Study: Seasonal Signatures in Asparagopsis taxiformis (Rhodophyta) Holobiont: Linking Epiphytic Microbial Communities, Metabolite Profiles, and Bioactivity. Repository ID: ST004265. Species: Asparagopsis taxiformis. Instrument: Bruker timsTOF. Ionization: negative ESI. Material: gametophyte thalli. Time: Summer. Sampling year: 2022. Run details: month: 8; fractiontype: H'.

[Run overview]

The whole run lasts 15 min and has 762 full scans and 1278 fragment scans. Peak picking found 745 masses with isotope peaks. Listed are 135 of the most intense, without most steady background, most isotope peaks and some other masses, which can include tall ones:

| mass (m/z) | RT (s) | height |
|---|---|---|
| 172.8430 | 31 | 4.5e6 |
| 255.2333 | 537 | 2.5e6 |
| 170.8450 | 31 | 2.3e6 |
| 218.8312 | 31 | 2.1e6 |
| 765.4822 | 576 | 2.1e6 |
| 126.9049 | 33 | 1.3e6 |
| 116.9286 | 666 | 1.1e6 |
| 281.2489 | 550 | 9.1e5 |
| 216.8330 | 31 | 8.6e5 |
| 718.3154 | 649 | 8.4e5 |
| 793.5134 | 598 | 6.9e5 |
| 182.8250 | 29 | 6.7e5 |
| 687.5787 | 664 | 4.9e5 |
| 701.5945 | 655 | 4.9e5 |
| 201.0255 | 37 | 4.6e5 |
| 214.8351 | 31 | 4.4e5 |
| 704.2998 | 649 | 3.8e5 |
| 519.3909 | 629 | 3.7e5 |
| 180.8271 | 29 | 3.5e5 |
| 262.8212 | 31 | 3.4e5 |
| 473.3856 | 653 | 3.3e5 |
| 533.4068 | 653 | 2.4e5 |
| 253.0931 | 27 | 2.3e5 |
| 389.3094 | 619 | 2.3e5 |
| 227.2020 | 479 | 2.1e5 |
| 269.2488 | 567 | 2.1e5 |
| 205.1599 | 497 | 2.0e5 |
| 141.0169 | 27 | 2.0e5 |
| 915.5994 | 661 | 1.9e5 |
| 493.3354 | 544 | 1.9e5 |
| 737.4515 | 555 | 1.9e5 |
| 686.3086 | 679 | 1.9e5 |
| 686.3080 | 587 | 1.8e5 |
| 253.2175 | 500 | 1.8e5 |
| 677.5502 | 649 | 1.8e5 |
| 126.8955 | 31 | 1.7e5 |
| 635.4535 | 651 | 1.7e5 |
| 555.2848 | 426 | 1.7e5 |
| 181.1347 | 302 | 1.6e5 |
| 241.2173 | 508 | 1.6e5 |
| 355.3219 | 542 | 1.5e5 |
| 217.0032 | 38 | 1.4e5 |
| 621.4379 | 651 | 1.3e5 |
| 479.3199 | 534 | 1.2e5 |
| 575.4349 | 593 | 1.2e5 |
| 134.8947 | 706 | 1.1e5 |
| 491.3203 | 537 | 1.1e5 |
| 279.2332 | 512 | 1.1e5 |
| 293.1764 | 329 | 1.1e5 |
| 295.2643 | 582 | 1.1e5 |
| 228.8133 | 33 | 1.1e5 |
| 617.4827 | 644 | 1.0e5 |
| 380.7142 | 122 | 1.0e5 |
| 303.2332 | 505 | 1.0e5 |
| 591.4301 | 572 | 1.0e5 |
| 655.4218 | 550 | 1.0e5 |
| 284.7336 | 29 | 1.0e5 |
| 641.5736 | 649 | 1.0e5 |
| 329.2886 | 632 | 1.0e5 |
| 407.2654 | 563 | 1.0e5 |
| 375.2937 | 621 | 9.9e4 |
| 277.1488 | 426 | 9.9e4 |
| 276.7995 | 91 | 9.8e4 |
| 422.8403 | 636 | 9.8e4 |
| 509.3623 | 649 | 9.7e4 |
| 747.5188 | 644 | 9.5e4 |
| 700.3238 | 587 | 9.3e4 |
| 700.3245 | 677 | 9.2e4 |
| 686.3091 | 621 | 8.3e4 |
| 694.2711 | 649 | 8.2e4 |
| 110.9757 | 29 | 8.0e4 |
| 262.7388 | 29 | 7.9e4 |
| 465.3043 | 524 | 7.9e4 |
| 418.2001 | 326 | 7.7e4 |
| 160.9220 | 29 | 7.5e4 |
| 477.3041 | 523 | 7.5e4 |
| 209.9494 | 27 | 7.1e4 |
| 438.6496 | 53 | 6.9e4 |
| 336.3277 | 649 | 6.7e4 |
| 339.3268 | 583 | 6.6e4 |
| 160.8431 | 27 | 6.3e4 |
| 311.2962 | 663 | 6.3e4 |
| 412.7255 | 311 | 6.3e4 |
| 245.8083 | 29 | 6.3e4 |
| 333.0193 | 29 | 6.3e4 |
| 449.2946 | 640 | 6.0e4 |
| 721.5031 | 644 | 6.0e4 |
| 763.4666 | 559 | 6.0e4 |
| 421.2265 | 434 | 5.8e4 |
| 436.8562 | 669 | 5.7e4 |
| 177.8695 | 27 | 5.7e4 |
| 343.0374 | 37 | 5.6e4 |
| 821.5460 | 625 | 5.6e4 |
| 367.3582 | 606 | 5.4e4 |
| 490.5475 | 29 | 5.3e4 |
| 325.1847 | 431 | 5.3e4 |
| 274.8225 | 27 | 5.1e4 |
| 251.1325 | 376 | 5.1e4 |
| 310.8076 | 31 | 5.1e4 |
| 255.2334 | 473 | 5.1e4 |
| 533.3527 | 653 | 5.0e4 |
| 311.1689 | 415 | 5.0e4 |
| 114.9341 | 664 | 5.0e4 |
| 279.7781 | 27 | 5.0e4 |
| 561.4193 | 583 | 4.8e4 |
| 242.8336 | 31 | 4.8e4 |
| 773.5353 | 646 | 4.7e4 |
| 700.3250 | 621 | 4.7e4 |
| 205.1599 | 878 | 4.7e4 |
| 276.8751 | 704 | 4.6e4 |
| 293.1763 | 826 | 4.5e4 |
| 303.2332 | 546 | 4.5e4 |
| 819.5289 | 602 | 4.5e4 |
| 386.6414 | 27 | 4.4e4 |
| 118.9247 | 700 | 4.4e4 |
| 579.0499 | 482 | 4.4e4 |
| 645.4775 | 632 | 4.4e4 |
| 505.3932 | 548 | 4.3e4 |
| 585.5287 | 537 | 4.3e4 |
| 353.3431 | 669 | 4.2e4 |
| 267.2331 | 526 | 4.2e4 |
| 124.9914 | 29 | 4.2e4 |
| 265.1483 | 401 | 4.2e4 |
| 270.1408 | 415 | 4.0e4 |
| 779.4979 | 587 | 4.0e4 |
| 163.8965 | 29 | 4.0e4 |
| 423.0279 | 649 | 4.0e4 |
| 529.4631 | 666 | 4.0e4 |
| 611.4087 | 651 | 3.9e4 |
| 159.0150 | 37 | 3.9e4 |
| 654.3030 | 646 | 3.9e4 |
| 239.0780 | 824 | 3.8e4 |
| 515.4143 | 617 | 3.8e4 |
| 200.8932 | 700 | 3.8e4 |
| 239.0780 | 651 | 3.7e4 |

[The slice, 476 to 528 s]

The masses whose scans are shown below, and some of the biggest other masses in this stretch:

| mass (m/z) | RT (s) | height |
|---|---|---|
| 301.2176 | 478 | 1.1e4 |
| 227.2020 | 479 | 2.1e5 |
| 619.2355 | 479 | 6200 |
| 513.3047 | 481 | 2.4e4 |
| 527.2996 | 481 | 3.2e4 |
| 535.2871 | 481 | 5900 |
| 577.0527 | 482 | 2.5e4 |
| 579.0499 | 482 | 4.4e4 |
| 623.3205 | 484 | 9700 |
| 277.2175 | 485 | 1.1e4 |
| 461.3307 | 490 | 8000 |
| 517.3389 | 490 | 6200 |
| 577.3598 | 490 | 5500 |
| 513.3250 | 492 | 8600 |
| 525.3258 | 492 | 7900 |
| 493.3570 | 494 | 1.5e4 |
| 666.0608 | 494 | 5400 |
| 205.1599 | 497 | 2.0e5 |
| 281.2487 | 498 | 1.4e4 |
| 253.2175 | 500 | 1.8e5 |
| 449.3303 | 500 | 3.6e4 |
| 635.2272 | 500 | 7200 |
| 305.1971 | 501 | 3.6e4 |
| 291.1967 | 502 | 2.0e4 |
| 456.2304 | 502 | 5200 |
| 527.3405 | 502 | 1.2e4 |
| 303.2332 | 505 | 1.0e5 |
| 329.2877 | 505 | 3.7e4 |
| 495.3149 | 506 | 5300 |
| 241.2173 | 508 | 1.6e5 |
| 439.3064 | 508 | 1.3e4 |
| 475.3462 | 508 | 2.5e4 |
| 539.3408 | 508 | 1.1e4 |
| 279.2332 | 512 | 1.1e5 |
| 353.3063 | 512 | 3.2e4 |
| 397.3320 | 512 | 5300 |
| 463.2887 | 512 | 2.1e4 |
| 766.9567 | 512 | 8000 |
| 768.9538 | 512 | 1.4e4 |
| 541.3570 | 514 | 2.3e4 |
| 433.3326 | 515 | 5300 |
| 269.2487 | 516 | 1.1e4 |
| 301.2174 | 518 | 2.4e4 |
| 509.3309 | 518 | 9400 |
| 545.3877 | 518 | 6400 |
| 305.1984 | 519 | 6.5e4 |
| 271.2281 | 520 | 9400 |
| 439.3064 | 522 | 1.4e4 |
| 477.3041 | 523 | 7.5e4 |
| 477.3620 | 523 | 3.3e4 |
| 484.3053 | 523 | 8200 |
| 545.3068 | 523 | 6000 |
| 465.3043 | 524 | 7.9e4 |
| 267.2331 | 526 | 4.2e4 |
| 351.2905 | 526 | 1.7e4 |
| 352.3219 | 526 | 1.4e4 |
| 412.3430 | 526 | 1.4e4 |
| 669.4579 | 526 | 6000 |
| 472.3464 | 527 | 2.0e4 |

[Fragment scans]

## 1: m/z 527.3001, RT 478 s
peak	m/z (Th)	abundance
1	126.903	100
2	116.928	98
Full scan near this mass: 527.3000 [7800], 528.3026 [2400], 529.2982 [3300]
Tentative composition C25H48ClO9-. This ion alone may not settle the call. Much of the strong signal is not assigned to this ion.

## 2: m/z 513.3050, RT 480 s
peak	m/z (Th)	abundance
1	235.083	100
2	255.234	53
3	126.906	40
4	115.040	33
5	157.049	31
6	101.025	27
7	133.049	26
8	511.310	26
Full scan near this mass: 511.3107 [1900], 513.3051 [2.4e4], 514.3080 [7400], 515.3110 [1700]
Tentative composition C25H46NaO9-. This ion alone may not settle the call.

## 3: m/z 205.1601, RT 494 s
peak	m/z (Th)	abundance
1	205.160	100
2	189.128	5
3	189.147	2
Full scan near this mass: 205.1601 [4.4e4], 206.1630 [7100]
C14H21O-; most likely C14H22O as [M-H]-. No structure assigned. This scan alone may not settle the call. Estimated probability 0.86.
Peak assignments: 189.128 = C13H17O- (CH4 lost); 205.160 = C14H21O- precursor
Candidates for C14H22O [M-H]-, with the chance of each: 2,4-di-tert-Butylphenol, CC(C)(C)c1ccc(O)c(C(C)(C)C)c1, p=0.39; 2,6-Di-tert-butylphenol, CC(C)(C)c1cccc(C(C)(C)C)c1O, p=0.22; 2,5-Di-tert-butylphenol, CC(C)(C)c1ccc(C(C)(C)C)c(O)c1, p=0.13; none of these, p=0.26

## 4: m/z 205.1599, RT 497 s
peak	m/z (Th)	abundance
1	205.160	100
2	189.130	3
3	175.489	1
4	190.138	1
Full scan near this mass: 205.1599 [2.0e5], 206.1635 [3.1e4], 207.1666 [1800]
Ion formula C14H21O-; adduct and structure open. This scan alone may not settle the call.

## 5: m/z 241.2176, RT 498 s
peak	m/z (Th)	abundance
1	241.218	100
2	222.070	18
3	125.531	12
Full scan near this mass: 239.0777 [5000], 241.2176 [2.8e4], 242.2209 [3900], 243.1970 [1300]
Tentative composition C15H29O2-. This scan alone may not settle the call.

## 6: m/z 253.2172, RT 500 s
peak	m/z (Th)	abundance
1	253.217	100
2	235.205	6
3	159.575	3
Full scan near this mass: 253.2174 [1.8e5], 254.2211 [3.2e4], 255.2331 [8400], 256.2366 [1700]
Ion formula C16H29O2-; adduct and structure open. This scan alone may not settle the call.

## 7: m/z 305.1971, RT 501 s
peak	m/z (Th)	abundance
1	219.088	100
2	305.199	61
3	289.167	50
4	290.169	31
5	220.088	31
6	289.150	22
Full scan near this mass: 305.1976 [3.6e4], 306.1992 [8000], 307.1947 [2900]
Tentative composition C15H29O6-. This scan alone may not settle the call.

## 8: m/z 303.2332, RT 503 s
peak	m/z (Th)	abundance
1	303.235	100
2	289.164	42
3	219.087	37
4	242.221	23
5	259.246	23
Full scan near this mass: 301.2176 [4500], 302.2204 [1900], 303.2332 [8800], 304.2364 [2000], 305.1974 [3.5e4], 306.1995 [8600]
Tentative composition C20H31O2-.

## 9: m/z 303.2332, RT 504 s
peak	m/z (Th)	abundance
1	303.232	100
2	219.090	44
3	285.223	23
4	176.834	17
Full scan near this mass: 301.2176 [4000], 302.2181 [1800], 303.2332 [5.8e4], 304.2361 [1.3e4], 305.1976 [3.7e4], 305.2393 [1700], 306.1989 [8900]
C20H31O2-; most likely C20H32O2 as [M-H]-. No structure assigned.

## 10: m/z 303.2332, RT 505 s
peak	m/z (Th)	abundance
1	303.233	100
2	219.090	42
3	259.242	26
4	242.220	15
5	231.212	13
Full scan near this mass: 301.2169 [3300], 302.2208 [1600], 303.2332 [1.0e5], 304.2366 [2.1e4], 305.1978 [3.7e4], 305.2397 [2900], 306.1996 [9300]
C20H31O2-; most likely C20H32O2 as [M-H]-. No structure assigned.

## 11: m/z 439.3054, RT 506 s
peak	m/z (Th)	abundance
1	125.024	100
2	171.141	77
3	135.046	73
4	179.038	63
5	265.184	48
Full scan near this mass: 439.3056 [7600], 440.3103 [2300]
Tentative composition C25H43O6-. This scan alone may not settle the call.

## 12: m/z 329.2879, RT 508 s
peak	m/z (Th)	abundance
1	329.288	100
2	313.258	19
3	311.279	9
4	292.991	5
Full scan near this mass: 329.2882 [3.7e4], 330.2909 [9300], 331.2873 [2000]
Tentative composition C20H41OS-. This scan alone may not settle the call. Estimated probability 0.78.
Peak assignments: 311.279 = C20H39S- (H2O lost); 313.258 = C19H37OS- (CH4 lost); 329.288 = C20H41OS- precursor

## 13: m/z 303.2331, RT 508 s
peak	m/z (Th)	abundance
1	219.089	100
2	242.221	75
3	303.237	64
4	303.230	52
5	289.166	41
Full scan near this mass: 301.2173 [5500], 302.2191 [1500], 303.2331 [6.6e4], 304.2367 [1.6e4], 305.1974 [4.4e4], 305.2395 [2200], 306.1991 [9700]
Tentative composition C20H31O2-. Much of the strong signal is not assigned to this ion.

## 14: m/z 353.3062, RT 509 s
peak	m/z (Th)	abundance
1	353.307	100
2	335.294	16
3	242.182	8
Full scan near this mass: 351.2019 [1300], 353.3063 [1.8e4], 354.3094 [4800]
Ion formula C22H41O3-; adduct and structure open. This scan alone may not settle the call. Estimated probability 0.97.
Peak assignments: 335.294 = C22H39O2- (H2O lost); 353.307 = C22H41O3- precursor
Candidates for C22H42O3 [M-H]-, with the chance of each: 11-oxodocosanoic acid, CCCCCCCCCCCC(=O)CCCCCCCCCC(=O)O, p=0.25; 13-oxodocosanoic acid, CCCCCCCCCC(=O)CCCCCCCCCCCC(=O)O, p=0.10; 12-oxodocosanoic acid, CCCCCCCCCCC(=O)CCCCCCCCCCC(=O)O, p=0.03; none of these, p=0.62

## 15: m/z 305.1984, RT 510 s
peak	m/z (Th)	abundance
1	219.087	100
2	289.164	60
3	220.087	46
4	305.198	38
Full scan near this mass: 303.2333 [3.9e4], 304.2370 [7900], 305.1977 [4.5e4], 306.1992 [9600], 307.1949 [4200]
Tentative composition C15H29O6-. This scan alone may not settle the call.

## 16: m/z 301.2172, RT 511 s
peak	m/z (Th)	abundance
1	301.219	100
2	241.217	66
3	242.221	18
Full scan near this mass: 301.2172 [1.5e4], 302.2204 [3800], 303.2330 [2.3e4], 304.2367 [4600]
C20H29O2-; most likely C20H30O2 as [M-H]-. No structure assigned.

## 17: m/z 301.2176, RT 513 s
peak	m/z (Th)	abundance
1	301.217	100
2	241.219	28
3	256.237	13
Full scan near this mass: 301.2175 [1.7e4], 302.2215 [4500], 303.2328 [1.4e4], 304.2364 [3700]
Ion formula C20H29O2-; adduct and structure open. This scan alone may not settle the call.

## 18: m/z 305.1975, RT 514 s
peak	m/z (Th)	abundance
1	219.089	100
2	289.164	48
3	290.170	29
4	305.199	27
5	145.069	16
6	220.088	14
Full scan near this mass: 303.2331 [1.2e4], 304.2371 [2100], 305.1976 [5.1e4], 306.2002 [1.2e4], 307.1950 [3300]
Tentative composition C15H29O6-. This scan alone may not settle the call.

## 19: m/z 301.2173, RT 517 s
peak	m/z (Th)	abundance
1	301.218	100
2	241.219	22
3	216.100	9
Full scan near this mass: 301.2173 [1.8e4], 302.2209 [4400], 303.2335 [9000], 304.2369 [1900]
Ion formula C20H29O2-; adduct and structure open. This scan alone may not settle the call.

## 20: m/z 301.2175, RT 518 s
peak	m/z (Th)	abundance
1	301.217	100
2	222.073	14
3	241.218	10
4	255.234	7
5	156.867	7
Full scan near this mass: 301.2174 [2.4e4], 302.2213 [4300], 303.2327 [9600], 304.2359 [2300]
Ion formula C20H29O2-; adduct and structure open. This scan alone may not settle the call.

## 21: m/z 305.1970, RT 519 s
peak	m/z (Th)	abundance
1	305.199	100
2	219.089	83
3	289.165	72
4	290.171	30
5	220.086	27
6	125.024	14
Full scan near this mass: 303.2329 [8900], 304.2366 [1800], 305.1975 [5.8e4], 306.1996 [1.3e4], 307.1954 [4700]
Tentative composition C15H29O6-. This scan alone may not settle the call.

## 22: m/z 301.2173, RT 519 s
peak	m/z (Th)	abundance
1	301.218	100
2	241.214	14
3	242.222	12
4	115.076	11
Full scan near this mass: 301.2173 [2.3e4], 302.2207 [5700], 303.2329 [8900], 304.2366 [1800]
C20H29O2-; most likely C20H30O2 as [M-H]-. No structure assigned.

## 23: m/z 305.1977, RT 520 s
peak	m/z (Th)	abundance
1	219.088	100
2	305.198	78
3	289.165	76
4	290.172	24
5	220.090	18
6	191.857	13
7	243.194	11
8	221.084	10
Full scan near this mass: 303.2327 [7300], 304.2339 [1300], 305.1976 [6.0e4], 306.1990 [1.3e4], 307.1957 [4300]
Tentative composition C15H29O6-. This scan alone may not settle the call. Estimated probability 0.79.
Peak assignments: 219.088 = C9H15O6- (C6H14 lost); 289.165 = C14H25O6- (CH4 lost); 305.198 = C15H29O6- precursor

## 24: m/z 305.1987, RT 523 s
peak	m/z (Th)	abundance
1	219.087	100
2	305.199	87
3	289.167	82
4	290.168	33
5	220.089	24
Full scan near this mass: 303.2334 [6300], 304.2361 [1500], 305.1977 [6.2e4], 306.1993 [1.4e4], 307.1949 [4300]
Tentative composition C15H29O6-. This scan alone may not settle the call.

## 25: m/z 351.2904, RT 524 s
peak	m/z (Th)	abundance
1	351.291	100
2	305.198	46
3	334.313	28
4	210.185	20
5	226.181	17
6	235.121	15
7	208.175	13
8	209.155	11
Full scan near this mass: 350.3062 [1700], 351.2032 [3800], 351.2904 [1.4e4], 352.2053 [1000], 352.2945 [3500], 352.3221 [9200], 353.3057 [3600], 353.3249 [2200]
Tentative composition C22H39O3-. This scan alone may not settle the call. Much of the strong signal is not assigned to this ion.

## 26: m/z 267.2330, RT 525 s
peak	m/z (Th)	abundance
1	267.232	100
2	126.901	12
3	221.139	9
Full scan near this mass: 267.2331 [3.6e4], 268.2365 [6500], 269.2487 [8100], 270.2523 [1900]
Ion formula C17H31O2-; adduct and structure open. Possibly formed in the source.

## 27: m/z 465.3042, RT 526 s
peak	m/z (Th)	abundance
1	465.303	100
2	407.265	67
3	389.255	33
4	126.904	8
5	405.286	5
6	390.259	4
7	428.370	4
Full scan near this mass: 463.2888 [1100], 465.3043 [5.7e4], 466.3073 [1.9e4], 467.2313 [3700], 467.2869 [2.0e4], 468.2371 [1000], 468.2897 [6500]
Not annotated.

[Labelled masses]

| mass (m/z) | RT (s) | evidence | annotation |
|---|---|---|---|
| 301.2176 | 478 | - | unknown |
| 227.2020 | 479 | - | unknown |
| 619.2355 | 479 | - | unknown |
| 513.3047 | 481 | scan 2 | tentatively C25H46NaO9- |
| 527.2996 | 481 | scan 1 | tentatively C25H48ClO9- (the spectrum may be mixed) |
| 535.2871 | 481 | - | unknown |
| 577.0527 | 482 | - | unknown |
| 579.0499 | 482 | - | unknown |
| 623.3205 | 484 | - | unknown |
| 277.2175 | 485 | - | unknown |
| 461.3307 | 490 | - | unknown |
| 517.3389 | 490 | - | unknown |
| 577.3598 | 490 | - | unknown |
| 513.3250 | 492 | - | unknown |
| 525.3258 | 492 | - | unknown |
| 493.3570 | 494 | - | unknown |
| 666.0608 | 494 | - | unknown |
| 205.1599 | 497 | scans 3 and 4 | probably C14H22O [M-H]- |
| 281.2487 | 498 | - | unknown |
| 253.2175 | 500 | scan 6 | probably C16H29O2- |
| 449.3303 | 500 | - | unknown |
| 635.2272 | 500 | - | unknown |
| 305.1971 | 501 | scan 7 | tentatively C15H29O6- |
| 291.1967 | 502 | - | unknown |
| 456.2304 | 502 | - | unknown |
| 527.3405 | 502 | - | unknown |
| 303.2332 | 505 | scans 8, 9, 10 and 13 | probably C20H32O2 [M-H]- |
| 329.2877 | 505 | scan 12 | tentatively C20H41OS- |
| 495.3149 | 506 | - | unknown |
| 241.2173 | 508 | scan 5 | tentatively C15H29O2- |
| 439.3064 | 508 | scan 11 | tentatively C25H43O6- |
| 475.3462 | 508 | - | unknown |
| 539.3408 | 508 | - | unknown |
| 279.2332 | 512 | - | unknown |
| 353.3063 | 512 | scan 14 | probably C22H41O3- |
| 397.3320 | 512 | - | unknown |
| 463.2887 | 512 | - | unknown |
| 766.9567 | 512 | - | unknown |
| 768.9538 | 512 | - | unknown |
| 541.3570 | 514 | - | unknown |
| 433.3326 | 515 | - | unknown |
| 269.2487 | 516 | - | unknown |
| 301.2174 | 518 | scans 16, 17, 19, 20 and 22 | probably C20H30O2 [M-H]- |
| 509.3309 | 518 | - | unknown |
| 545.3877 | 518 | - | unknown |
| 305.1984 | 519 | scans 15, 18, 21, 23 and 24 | tentatively C15H29O6- |
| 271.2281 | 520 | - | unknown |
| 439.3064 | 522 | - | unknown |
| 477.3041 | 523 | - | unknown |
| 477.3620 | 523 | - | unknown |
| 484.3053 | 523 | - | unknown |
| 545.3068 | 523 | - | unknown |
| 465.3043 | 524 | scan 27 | unknown |
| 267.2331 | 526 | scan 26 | probably C17H31O2- |
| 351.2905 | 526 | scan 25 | tentatively C22H39O3- (the spectrum may be mixed) |
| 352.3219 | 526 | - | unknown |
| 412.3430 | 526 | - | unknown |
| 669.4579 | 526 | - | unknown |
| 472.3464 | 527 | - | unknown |